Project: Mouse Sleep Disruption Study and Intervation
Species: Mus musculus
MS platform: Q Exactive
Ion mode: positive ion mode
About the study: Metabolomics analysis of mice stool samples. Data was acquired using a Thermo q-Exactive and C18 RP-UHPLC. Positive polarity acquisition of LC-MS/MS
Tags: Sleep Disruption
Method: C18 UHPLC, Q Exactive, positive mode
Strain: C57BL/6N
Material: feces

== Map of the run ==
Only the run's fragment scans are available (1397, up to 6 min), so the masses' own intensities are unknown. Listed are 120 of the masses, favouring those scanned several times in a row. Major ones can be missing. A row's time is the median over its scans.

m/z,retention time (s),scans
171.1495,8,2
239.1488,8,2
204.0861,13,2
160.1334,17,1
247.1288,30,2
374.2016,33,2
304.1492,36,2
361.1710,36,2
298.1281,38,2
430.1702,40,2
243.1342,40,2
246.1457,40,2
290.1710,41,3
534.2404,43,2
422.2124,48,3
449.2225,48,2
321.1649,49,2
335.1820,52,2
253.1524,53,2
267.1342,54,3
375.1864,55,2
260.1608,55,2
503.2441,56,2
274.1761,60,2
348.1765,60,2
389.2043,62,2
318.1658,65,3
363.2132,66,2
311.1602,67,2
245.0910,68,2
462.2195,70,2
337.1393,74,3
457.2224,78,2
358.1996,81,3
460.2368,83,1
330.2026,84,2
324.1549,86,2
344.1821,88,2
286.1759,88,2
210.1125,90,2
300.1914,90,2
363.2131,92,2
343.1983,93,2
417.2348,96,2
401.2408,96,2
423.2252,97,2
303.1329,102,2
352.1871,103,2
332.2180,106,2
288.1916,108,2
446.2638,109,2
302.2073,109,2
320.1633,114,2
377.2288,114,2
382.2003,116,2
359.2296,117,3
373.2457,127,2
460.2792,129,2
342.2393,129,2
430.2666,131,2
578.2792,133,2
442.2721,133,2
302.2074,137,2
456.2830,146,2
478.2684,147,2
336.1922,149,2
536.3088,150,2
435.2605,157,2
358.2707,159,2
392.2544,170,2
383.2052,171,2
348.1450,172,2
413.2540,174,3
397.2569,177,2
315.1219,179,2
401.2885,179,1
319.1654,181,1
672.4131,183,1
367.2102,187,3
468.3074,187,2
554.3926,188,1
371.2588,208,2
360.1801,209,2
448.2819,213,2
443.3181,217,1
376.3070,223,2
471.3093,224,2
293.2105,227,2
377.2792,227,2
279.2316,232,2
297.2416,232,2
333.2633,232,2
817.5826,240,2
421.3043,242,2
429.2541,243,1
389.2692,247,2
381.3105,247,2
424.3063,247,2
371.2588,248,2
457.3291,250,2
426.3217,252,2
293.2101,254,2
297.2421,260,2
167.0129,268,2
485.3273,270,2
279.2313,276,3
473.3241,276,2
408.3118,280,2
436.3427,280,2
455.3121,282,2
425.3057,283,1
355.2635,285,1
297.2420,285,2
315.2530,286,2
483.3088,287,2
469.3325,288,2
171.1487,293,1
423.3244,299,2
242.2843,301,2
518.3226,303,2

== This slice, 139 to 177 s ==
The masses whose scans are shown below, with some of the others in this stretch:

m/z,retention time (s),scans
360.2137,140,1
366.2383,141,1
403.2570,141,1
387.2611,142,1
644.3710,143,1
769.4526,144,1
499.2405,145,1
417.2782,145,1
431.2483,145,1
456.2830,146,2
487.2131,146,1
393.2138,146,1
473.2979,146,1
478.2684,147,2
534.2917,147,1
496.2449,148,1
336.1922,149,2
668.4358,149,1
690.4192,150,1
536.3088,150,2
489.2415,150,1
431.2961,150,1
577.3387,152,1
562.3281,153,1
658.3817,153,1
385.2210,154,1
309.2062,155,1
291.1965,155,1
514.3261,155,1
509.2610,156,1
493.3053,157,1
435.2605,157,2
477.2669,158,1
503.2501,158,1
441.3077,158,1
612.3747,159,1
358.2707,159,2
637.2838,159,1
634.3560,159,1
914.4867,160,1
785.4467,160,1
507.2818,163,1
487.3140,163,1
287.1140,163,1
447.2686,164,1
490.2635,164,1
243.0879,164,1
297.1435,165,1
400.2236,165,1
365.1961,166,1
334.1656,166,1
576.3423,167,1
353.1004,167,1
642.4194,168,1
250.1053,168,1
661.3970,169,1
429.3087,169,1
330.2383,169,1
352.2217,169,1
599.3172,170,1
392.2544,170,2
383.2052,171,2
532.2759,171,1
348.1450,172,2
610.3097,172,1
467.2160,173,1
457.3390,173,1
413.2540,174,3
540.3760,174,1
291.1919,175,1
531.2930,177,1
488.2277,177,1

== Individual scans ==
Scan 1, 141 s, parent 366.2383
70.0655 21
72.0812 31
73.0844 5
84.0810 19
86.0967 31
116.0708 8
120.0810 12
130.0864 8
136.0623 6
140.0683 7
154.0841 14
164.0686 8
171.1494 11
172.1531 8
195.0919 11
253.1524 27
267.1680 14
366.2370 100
Likely formula C17H33N3O4 ([M+Na]+, ion C17H33N3NaO4+).
Peak assignments: 70.0655 = C4H8N+ | 72.0812 = C4H10N+ | 84.0810 = C5H10N+ | 86.0967 = C5H12N+ | 116.0708 = C5H10NO2+ | 130.0864 = C6H12NO2+ | 136.0623 = C7H8N2O+• | 140.0683 = C5H11NNaO2+ | 154.0841 = C6H13NNaO2+ | 164.0686 = C7H11NNaO2+ | 171.1494 = C9H19N2O+ | 253.1524 = C11H22N2NaO3+ | 267.1680 = C12H24N2NaO3+ | 366.2370 = precursor

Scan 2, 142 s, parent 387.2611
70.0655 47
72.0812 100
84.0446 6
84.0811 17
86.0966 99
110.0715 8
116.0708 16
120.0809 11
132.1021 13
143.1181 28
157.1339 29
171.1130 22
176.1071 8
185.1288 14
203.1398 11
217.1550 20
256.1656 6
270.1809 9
Likely formula C18H34N4O5 ([M+H]+, ion C18H35N4O5+). Class: Polypeptides.
Peak assignments: 70.0655 = C4H8N+ | 72.0812 = C4H10N+ | 84.0446 = C4H6NO+ | 84.0811 = C5H10N+ | 86.0966 = C5H12N+ | 110.0715 = C5H8N3+ | 116.0708 = C5H10NO2+ | 132.1021 = C6H14NO2+ | 143.1181 = C7H15N2O+ | 157.1339 = C8H17N2O+ | 171.1130 = C8H15N2O2+ | 176.1071 = C11H14NO+ | 185.1288 = C9H17N2O2+ | 203.1398 = C9H19N2O3+ | 217.1550 = C10H21N2O3+ | 256.1656 = C12H22N3O3+ | 270.1809 = C13H24N3O3+

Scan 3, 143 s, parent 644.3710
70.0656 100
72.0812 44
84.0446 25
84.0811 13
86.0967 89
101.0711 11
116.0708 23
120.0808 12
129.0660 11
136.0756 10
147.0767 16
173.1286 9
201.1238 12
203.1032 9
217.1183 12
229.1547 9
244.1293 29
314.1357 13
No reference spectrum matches. No confident formula. Small ions: 147.0767 C5H11N2O3+, 129.0660 C5H9N2O2+, 116.0708 C5H10NO2+, 101.0711 C4H9N2O+, 86.0967 C5H12N+, 84.0811 C5H10N+, 84.0446 C4H6NO+, 72.0812 C4H10N+, 70.0656 C4H8N+. Possible markers: 86.0967 (leucine or isoleucine immonium), 84.0446 (glutamate or glutamine fragment), 70.0656 (proline immonium).

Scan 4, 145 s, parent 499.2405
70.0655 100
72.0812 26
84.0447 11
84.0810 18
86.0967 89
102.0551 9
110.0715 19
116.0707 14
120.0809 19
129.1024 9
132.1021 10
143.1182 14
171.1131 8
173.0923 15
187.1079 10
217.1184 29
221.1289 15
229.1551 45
Tentative composition C22H35N4O9+. This ion alone may not settle the call.
Peak assignments: 70.0655 = C4H8N+ | 72.0812 = C4H10N+ | 84.0447 = C4H6NO+ | 84.0810 = C5H10N+ | 86.0967 = C5H12N+ | 102.0551 = C4H8NO2+ | 110.0715 = C5H8N3+ | 116.0707 = C5H10NO2+ | 129.1024 = C6H13N2O+ | 132.1021 = C6H14NO2+ | 143.1182 = C7H15N2O+ | 171.1131 = C8H15N2O2+ | 173.0923 = C7H13N2O3+ | 187.1079 = C8H15N2O3+ | 217.1184 = C9H17N2O4+ | 221.1289 = C12H17N2O2+ | 229.1551 = C11H21N2O3+

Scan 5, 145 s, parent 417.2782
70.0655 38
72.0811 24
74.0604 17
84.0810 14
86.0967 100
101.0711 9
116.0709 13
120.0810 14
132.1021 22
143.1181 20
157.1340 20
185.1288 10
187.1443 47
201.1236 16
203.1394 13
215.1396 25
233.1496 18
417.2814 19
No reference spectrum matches. Tentative formulas, best first: C21H41N2O4S+ 0.41. Small ions: 157.1340 C8H17N2O+, 143.1181 C7H15N2O+, 132.1021 C6H14NO2+, 116.0709 C5H10NO2+, 101.0711 C4H9N2O+, 86.0967 C5H12N+, 84.0810 C5H10N+, 74.0604 C3H8NO+, 72.0811 C4H10N+, 70.0655 C4H8N+. Possible markers: 86.0967 (leucine or isoleucine immonium), 70.0655 (proline immonium).

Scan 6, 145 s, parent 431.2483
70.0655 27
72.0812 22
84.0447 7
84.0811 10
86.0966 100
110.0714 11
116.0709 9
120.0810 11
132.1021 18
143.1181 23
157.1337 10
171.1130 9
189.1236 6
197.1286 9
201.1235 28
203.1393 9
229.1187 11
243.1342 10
Likely formula C19H34N4O7 ([M+H]+, ion C19H35N4O7+).
Peak assignments: 70.0655 = C4H8N+ | 72.0812 = C4H10N+ | 84.0447 = C4H6NO+ | 84.0811 = C5H10N+ | 86.0966 = C5H12N+ | 110.0714 = C5H8N3+ | 116.0709 = C5H10NO2+ | 132.1021 = C6H14NO2+ | 143.1181 = C7H15N2O+ | 157.1337 = C8H17N2O+ | 171.1130 = C8H15N2O2+ | 189.1236 = C8H17N2O3+ | 197.1286 = C10H17N2O2+ | 201.1235 = C9H17N2O3+ | 203.1393 = C9H19N2O3+ | 229.1187 = C10H17N2O4+ | 243.1342 = C11H19N2O4+

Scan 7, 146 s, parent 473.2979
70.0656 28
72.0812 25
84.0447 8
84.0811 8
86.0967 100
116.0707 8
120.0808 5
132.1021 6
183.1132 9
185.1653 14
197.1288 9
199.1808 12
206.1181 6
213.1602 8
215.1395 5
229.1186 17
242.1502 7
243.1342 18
Likely formula C22H40N4O7 ([M+H]+, ion C22H41N4O7+).
Peak assignments: 70.0656 = C4H8N+ | 72.0812 = C4H10N+ | 84.0447 = C4H6NO+ | 84.0811 = C5H10N+ | 86.0967 = C5H12N+ | 116.0707 = C5H10NO2+ | 132.1021 = C6H14NO2+ | 183.1132 = C9H15N2O2+ | 185.1653 = C10H21N2O+ | 197.1288 = C10H17N2O2+ | 199.1808 = C11H23N2O+ | 206.1181 = C12H16NO2+ | 213.1602 = C11H21N2O2+ | 215.1395 = C10H19N2O3+ | 229.1186 = C10H17N2O4+ | 242.1502 = C11H20N3O3+ | 243.1342 = C11H19N2O4+

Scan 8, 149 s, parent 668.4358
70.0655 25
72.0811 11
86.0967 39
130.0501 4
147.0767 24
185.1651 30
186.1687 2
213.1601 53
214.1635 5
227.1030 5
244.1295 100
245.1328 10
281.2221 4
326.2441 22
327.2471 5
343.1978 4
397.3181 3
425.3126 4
Likely formula C32H57N7O8 ([M+H]+, ion C32H58N7O8+).
Peak assignments: 70.0655 = C4H8N+ | 72.0811 = C4H10N+ | 86.0967 = C5H12N+ | 130.0501 = C5H8NO3+ | 147.0767 = C5H11N2O3+ | 185.1651 = C10H21N2O+ | 213.1601 = C11H21N2O2+ | 227.1030 = C10H15N2O4+ | 244.1295 = C10H18N3O4+ | 281.2221 = C16H29N2O2+ | 326.2441 = C17H32N3O3+ | 343.1978 = C15H27N4O5+

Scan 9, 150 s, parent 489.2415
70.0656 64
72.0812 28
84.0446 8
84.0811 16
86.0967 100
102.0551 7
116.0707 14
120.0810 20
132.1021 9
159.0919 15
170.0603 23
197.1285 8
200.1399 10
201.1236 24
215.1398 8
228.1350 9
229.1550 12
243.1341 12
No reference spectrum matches. Tentative formulas, best first: C26H37N2O5S+ 0.27. Small ions: 159.0919 C10H11N2+, 132.1021 C6H14NO2+, 116.0707 C5H10NO2+, 102.0551 C4H8NO2+, 86.0967 C5H12N+, 84.0811 C5H10N+, 84.0446 C4H6NO+, 72.0812 C4H10N+, 70.0656 C4H8N+. Possible markers: 159.0919 (tryptophan immonium), 86.0967 (leucine or isoleucine immonium), 84.0811 (lysine or pipecolate immonium).

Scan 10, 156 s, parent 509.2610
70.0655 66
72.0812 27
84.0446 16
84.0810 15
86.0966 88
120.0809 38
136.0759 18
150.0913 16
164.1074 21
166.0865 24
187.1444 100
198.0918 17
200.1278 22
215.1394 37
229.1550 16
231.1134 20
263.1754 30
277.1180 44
Likely formula C24H36N4O8 ([M+H]+, ion C24H37N4O8+).
Peak assignments: 70.0655 = C4H8N+ | 72.0812 = C4H10N+ | 84.0446 = C4H6NO+ | 84.0810 = C5H10N+ | 86.0966 = C5H12N+ | 136.0759 = C8H10NO+ | 150.0913 = C9H12NO+ | 164.1074 = C10H14NO+ | 166.0865 = C9H12NO2+ | 187.1444 = C9H19N2O2+ | 198.0918 = C13H12NO+ | 200.1278 = C10H18NO3+ | 215.1394 = C10H19N2O3+ | 229.1550 = C11H21N2O3+ | 231.1134 = C13H15N2O2+ | 263.1754 = C15H23N2O2+ | 277.1180 = C14H17N2O4+

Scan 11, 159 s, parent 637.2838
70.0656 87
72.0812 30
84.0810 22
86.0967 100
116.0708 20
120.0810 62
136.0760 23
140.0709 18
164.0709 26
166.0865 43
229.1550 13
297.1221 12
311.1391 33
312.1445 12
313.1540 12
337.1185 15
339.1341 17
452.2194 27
Likely formula C33H40N4O9 ([M+H]+, ion C33H41N4O9+). Class: Tetrapyrroles and derivatives.
Peak assignments: 70.0656 = C4H8N+ | 72.0812 = C4H10N+ | 84.0810 = C5H10N+ | 86.0967 = C5H12N+ | 116.0708 = C5H10NO2+ | 136.0760 = C8H10NO+ | 140.0709 = C7H10NO2+ | 164.0709 = C9H10NO2+ | 166.0865 = C9H12NO2+ | 229.1550 = C11H21N2O3+ | 297.1221 = C14H19NO6+• | 311.1391 = C18H19N2O3+ | 313.1540 = C18H21N2O3+ | 337.1185 = C19H17N2O4+ | 339.1341 = C19H19N2O4+ | 452.2194 = C25H30N3O5+

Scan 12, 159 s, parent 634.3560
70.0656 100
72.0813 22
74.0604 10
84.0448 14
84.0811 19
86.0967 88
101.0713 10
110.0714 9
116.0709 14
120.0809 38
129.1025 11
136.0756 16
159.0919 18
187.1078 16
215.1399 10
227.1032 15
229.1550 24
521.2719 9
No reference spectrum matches. No confident formula. Small ions: 159.0919 C10H11N2+, 129.1025 C6H13N2O+, 116.0709 C5H10NO2+, 110.0714 C5H8N3+, 101.0713 C4H9N2O+, 86.0967 C5H12N+, 84.0811 C5H10N+, 84.0448 C4H6NO+, 74.0604 C3H8NO+, 72.0813 C4H10N+, 70.0656 C4H8N+. Possible markers: 159.0919 (tryptophan immonium), 86.0967 (leucine or isoleucine immonium), 84.0811 (lysine or pipecolate immonium).

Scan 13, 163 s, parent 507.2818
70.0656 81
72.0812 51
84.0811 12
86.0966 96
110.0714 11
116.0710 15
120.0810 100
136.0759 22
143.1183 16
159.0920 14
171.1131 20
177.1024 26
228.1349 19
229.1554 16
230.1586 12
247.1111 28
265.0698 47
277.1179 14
Likely formula C25H38N4O7 ([M+H]+, ion C25H39N4O7+).
Peak assignments: 70.0656 = C4H8N+ | 72.0812 = C4H10N+ | 84.0811 = C5H10N+ | 86.0966 = C5H12N+ | 110.0714 = C5H8N3+ | 116.0710 = C5H10NO2+ | 136.0759 = C8H10NO+ | 143.1183 = C7H15N2O+ | 159.0920 = C10H11N2+ | 171.1131 = C8H15N2O2+ | 177.1024 = C10H13N2O+ | 228.1349 = C10H18N3O3+ | 229.1554 = C11H21N2O3+ | 247.1111 = C18H15O+ | 277.1179 = C14H17N2O4+

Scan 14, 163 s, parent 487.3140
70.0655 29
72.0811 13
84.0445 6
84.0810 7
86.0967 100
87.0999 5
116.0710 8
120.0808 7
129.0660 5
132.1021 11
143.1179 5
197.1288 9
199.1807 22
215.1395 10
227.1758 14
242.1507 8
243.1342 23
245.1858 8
The ion is C23H43N4O7+.
Peak assignments: 70.0655 = C4H8N+ | 72.0811 = C4H10N+ | 84.0445 = C4H6NO+ | 84.0810 = C5H10N+ | 86.0967 = C5H12N+ | 116.0710 = C5H10NO2+ | 129.0660 = C5H9N2O2+ | 132.1021 = C6H14NO2+ | 143.1179 = C7H15N2O+ | 197.1288 = C10H17N2O2+ | 199.1807 = C11H23N2O+ | 215.1395 = C10H19N2O3+ | 227.1758 = C12H23N2O2+ | 242.1507 = C11H20N3O3+ | 243.1342 = C11H19N2O4+ | 245.1858 = C12H25N2O3+

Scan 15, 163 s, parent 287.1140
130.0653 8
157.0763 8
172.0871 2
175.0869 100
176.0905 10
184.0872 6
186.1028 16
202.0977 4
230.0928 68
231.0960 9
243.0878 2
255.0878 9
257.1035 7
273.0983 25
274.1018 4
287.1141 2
Likely formula C14H14N4O3 ([M+H]+, ion C14H15N4O3+). Class: Pteridines and derivatives.
Structure candidates for C14H14N4O3 [M+H]+, most likely first: 0.32 10-(methoxymethyl)-7,8-dimethylbenzo[g]pteridine-2,4-dione, COCn1c2nc(=O)[nH]c(=O)c-2nc2cc(C)c(C)cc21 | 0.08 10-(2-hydroxyethyl)-7,8-dimethylbenzo[g]pteridine-2,4-dione, Cc1cc2nc3c(=O)[nH]c(=O)nc-3n(CCO)c2cc1C | 0.04 COCn1c(=O)nc(O)c2nc3cc(C)c(C)cc3nc21 (in silico) | 0.03 Cc1cc2c(cc1C)[n+]([O-])c1c(=O)n(C)c(=O)nc-1n2C | 0.53 other
Peak assignments: 130.0653 = C9H8N+ | 157.0763 = C10H9N2+ | 175.0869 = C10H11N2O+ | 184.0872 = C11H10N3+ | 186.1028 = C11H12N3+ | 230.0928 = C12H12N3O2+ | 255.0878 = C13H11N4O2+ | 257.1035 = C13H13N4O2+ | 273.0983 = C13H13N4O3+ | 287.1141 = precursor

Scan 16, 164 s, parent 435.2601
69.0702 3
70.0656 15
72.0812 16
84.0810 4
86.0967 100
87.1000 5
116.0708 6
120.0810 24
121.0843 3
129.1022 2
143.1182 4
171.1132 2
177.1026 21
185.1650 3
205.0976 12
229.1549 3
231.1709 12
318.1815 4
Likely formula C22H34N4O5 ([M+H]+, ion C22H35N4O5+). Class: Polypeptides.
Peak assignments: 70.0656 = C4H8N+ | 72.0812 = C4H10N+ | 84.0810 = C5H10N+ | 86.0967 = C5H12N+ | 116.0708 = C5H10NO2+ | 177.1026 = C10H13N2O+ | 205.0976 = C11H13N2O2+ | 231.1709 = C11H23N2O3+

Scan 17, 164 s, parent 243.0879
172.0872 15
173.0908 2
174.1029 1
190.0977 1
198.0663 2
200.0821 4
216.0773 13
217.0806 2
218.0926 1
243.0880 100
[M+H]+, C12H10N4O2, Cc1cc2nc3[nH]c(=O)[nH]c(=O)c3nc2cc1C, lumichrome [level 2]. Compound class: Organoheterocyclic compounds > Pteridines and derivatives.
Peak assignments: 172.0872 = C10H10N3+ | 198.0663 = C11H8N3O+ | 200.0821 = C11H10N3O+ | 216.0773 = C11H10N3O2+ | 243.0880 = precursor

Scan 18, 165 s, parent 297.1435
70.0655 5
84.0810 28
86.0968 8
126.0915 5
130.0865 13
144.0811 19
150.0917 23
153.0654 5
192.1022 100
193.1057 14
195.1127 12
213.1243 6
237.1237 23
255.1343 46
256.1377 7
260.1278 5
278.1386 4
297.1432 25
Likely formula C14H20N2O5 ([M+H]+, ion C14H21N2O5+). Class: Carboxylic acids and derivatives.
Peak assignments: 70.0655 = C4H8N+ | 84.0810 = C5H10N+ | 86.0968 = C5H12N+ | 126.0915 = C7H12NO+ | 130.0865 = C6H12NO2+ | 144.0811 = C10H10N+ | 150.0917 = C9H12NO+ | 153.0654 = C7H9N2O2+ | 192.1022 = C11H14NO2+ | 195.1127 = C10H15N2O2+ | 213.1243 = C10H17N2O3+ | 237.1237 = C12H17N2O3+ | 255.1343 = C12H19N2O4+ | 297.1432 = precursor

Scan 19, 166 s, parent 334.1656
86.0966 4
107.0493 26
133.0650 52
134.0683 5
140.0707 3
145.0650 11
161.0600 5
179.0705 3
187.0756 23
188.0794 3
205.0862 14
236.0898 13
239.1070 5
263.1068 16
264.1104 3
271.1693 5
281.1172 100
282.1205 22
Likely formula C18H20O5 ([M+NH4]+, ion C18H24NO5+).
Peak assignments: 107.0493 = C7H7O+ | 133.0650 = C9H9O+ | 145.0650 = C10H9O+ | 161.0600 = C10H9O2+ | 187.0756 = C12H11O2+ | 205.0862 = C12H13O3+ | 239.1070 = C16H15O2+ | 263.1068 = C18H15O2+ | 281.1172 = C18H17O3+

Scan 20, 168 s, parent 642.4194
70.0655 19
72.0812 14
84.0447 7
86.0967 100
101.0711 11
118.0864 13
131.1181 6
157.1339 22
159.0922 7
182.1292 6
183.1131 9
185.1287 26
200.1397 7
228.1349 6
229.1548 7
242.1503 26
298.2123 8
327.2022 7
Likely formula C30H55N7O8 ([M+H]+, ion C30H56N7O8+). Class: Carboxylic acids and derivatives.
Peak assignments: 70.0655 = C4H8N+ | 72.0812 = C4H10N+ | 84.0447 = C4H6NO+ | 86.0967 = C5H12N+ | 101.0711 = C4H9N2O+ | 118.0864 = C5H12NO2+ | 131.1181 = C6H15N2O+ | 157.1339 = C8H17N2O+ | 159.0922 = C10H11N2+ | 182.1292 = C9H16N3O+ | 183.1131 = C9H15N2O2+ | 185.1287 = C9H17N2O2+ | 200.1397 = C9H18N3O2+ | 228.1349 = C10H18N3O3+ | 229.1548 = C11H21N2O3+ | 242.1503 = C11H20N3O3+ | 298.2123 = C15H28N3O3+

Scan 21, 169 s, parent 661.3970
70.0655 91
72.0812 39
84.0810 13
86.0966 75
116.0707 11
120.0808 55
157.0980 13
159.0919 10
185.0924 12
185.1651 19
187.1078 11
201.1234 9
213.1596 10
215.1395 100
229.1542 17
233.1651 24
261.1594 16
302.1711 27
The ion is C33H53N6O8+. Class: Polypeptides.
Peak assignments: 70.0655 = C4H8N+ | 72.0812 = C4H10N+ | 84.0810 = C5H10N+ | 86.0966 = C5H12N+ | 116.0707 = C5H10NO2+ | 157.0980 = C7H13N2O2+ | 159.0919 = C10H11N2+ | 185.0924 = C8H13N2O3+ | 185.1651 = C10H21N2O+ | 187.1078 = C8H15N2O3+ | 201.1234 = C9H17N2O3+ | 213.1596 = C11H21N2O2+ | 215.1395 = C10H19N2O3+ | 229.1542 = C11H21N2O3+ | 233.1651 = C14H21N2O+ | 261.1594 = C15H21N2O2+ | 302.1711 = C13H24N3O5+

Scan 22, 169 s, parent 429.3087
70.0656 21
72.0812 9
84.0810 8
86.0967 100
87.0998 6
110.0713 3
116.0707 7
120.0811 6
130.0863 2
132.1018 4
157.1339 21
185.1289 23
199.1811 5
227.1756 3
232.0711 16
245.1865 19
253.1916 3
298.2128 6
Likely formula C21H40N4O5 ([M+H]+, ion C21H41N4O5+). Class: Polypeptides.
Peak assignments: 70.0656 = C4H8N+ | 72.0812 = C4H10N+ | 84.0810 = C5H10N+ | 86.0967 = C5H12N+ | 116.0707 = C5H10NO2+ | 132.1018 = C6H14NO2+ | 157.1339 = C8H17N2O+ | 185.1289 = C9H17N2O2+ | 199.1811 = C11H23N2O+ | 245.1865 = C12H25N2O3+ | 298.2128 = C15H28N3O3+

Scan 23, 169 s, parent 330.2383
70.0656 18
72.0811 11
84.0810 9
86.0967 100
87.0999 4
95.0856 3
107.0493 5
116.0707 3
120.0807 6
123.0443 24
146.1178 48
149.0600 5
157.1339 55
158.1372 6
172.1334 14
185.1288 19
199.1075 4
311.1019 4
Likely formula C16H31N3O4 ([M+H]+, ion C16H32N3O4+). Class: Polypeptides.
Peak assignments: 70.0656 = C4H8N+ | 72.0811 = C4H10N+ | 84.0810 = C5H10N+ | 86.0967 = C5H12N+ | 107.0493 = C7H7O+ | 123.0443 = C7H7O2+ | 146.1178 = C7H16NO2+ | 149.0600 = C9H9O2+ | 157.1339 = C8H17N2O+ | 172.1334 = C9H18NO2+ | 185.1288 = C9H17N2O2+ | 199.1075 = C9H15N2O3+

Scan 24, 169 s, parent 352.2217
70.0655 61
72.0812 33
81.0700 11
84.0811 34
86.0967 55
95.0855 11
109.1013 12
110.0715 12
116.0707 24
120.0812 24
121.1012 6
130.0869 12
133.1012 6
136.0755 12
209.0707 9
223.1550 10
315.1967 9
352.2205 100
Likely formula C16H31N3O4 ([M+Na]+, ion C16H31N3NaO4+). Class: Polypeptides. This ion alone may not settle the call.
Peak assignments: 70.0655 = C4H8N+ | 72.0812 = C4H10N+ | 81.0700 = C6H9+ | 84.0811 = C5H10N+ | 86.0967 = C5H12N+ | 95.0855 = C7H11+ | 109.1013 = C8H13+ | 110.0715 = C5H8N3+ | 116.0707 = C5H10NO2+ | 121.1012 = C9H13+ | 130.0869 = C6H12NO2+ | 133.1012 = C10H13+ | 136.0755 = C8H10NO+ | 352.2205 = precursor

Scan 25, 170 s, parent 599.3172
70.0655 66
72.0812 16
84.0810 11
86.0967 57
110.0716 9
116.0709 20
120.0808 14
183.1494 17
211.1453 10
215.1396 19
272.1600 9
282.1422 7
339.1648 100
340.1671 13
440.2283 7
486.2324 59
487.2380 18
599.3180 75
Likely formula C28H44N6O7 ([M+Na]+, ion C28H44N6NaO7+). Class: Polypeptides.
Peak assignments: 70.0655 = C4H8N+ | 72.0812 = C4H10N+ | 84.0810 = C5H10N+ | 86.0967 = C5H12N+ | 110.0716 = C5H8N3+ | 116.0709 = C5H10NO2+ | 183.1494 = C10H19N2O+ | 215.1396 = C10H19N2O3+ | 272.1600 = C12H22N3O4+ | 339.1648 = C13H24N4NaO5+ | 486.2324 = C22H33N5NaO6+ | 599.3180 = precursor

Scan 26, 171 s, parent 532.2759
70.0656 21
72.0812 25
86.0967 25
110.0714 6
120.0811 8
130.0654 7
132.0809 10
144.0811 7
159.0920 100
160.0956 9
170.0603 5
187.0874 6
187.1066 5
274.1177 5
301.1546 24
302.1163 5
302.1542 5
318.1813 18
Likely formula C26H37N5O7 ([M+H]+, ion C26H38N5O7+). Class: Polypeptides.
Structure candidates for C26H37N5O7 [M+H]+, most likely first: 0.08 CCC(C)C(NC(=O)C(Cc1c[nH]c2ccccc12)NC(=O)C(CC(=O)O)NC(=O)C(N)C(C)C)C(=O)O (in silico) | 0.04 CC(C)CC(NC(=O)C(Cc1c[nH]c2ccccc12)NC(=O)C(CC(=O)O)NC(=O)C(N)C(C)C)C(=O)O (in silico) | 0.88 other
Peak assignments: 70.0656 = C4H8N+ | 72.0812 = C4H10N+ | 86.0967 = C5H12N+ | 110.0714 = C5H8N3+ | 130.0654 = C9H8N+ | 132.0809 = C9H10N+ | 144.0811 = C10H10N+ | 159.0920 = C10H11N2+ | 170.0603 = C11H8NO+ | 187.0874 = C11H11N2O+ | 274.1177 = C14H16N3O3+ | 301.1546 = C17H21N2O3+ | 318.1813 = C17H24N3O3+

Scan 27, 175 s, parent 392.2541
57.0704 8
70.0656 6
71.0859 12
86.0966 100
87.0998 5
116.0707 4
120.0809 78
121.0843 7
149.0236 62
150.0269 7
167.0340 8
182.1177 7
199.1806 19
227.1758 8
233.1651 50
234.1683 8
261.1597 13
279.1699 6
Likely formula C21H33N3O4 ([M+H]+, ion C21H34N3O4+).
Structure candidates for C21H33N3O4 [M+H]+, most likely first: 0.09 Ile-Phe-Ile, CCC(C)C(N)C(=O)NC(Cc1ccccc1)C(=O)NC(C(=O)O)C(C)CC | 0.07 Leu-Phe-Ile, CCC(C)C(NC(=O)C(Cc1ccccc1)NC(=O)C(N)CC(C)C)C(=O)O | 0.05 Leu-Phe-Leu, CC(C)CC(N)C(=O)NC(Cc1ccccc1)C(=O)NC(CC(C)C)C(=O)O | 0.03 Ile-Phe-Leu, CCC(C)C(N)C(=O)NC(Cc1ccccc1)C(=O)NC(CC(C)C)C(=O)O | 0.76 other
Peak assignments: 57.0704 = C4H9+ | 70.0656 = C4H8N+ | 71.0859 = C5H11+ | 86.0966 = C5H12N+ | 149.0236 = C8H5O3+ | 167.0340 = C8H7O4+ | 182.1177 = C10H16NO2+ | 199.1806 = C11H23N2O+ | 227.1758 = C12H23N2O2+ | 233.1651 = C14H21N2O+ | 261.1597 = C15H21N2O2+ | 279.1699 = C15H23N2O3+

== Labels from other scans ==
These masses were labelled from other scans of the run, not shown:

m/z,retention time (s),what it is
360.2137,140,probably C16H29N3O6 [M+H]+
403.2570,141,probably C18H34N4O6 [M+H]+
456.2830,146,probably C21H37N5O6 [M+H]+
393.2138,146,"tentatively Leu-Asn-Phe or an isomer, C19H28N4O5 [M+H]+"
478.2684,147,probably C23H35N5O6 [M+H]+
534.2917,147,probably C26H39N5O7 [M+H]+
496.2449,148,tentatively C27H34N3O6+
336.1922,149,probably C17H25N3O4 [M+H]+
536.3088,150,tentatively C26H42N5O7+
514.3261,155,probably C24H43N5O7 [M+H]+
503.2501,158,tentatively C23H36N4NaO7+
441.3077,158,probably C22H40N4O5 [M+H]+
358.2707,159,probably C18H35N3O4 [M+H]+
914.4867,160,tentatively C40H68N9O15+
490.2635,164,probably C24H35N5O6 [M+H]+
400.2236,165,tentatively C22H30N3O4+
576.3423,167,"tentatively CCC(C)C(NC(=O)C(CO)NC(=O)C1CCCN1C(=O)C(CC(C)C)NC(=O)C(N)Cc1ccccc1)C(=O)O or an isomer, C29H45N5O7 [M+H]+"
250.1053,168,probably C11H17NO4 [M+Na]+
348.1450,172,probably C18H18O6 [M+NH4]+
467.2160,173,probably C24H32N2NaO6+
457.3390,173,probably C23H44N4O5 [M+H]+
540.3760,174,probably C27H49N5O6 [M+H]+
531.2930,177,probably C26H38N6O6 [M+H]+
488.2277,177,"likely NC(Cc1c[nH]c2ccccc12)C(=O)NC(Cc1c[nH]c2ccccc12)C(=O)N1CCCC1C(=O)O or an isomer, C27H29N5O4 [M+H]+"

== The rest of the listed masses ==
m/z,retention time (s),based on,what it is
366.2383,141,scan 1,probably C17H33N3O4 [M+Na]+
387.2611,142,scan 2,probably C18H34N4O5 [M+H]+
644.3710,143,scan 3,unassigned
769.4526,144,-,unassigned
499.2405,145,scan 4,tentatively C22H35N4O9+
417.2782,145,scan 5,unassigned
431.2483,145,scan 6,probably C19H34N4O7 [M+H]+
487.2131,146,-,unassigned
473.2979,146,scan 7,probably C22H40N4O7 [M+H]+
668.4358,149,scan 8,probably C32H57N7O8 [M+H]+
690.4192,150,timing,probably [M+Na]+ of the molecule that gives 668.4358 (C32H57N7O8)
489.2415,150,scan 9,unassigned
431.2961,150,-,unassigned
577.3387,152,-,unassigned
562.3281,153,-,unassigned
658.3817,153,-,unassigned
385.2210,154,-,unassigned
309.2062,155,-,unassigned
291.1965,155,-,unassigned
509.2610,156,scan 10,probably C24H36N4O8 [M+H]+
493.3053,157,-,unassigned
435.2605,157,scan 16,probably C22H34N4O5 [M+H]+
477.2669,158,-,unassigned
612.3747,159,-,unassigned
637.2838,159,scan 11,probably C33H40N4O9 [M+H]+
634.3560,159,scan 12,unassigned
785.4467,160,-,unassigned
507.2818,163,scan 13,probably C25H38N4O7 [M+H]+
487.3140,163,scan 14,C23H43N4O7+
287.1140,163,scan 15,probably C14H14N4O3 [M+H]+
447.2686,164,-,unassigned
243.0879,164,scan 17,"putatively lumichrome, C12H10N4O2 [M+H]+"
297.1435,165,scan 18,probably C14H20N2O5 [M+H]+
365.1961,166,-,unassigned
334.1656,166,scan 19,probably C18H20O5 [M+NH4]+
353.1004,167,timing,probably [M+Na]+ of the molecule that gives 348.1450 (C18H18O6)
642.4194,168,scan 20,probably C30H55N7O8 [M+H]+
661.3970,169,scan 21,C33H53N6O8+
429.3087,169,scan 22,probably C21H40N4O5 [M+H]+
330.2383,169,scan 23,probably C16H31N3O4 [M+H]+
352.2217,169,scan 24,probably C16H31N3O4 [M+Na]+
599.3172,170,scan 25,probably C28H44N6O7 [M+Na]+
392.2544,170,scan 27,probably C21H33N3O4 [M+H]+
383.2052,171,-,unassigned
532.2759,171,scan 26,probably C26H37N5O7 [M+H]+
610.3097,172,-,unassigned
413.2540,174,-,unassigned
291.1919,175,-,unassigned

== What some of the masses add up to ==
- At 149 s, 2 masses probably come from one molecule, C32H57N7O8: 668.4358 [M+H]+ and 690.4192 [M+Na]+.
- At 172 s, 2 masses probably come from one molecule, C18H18O6: 348.1450 [M+NH4]+ and 353.1004 [M+Na]+.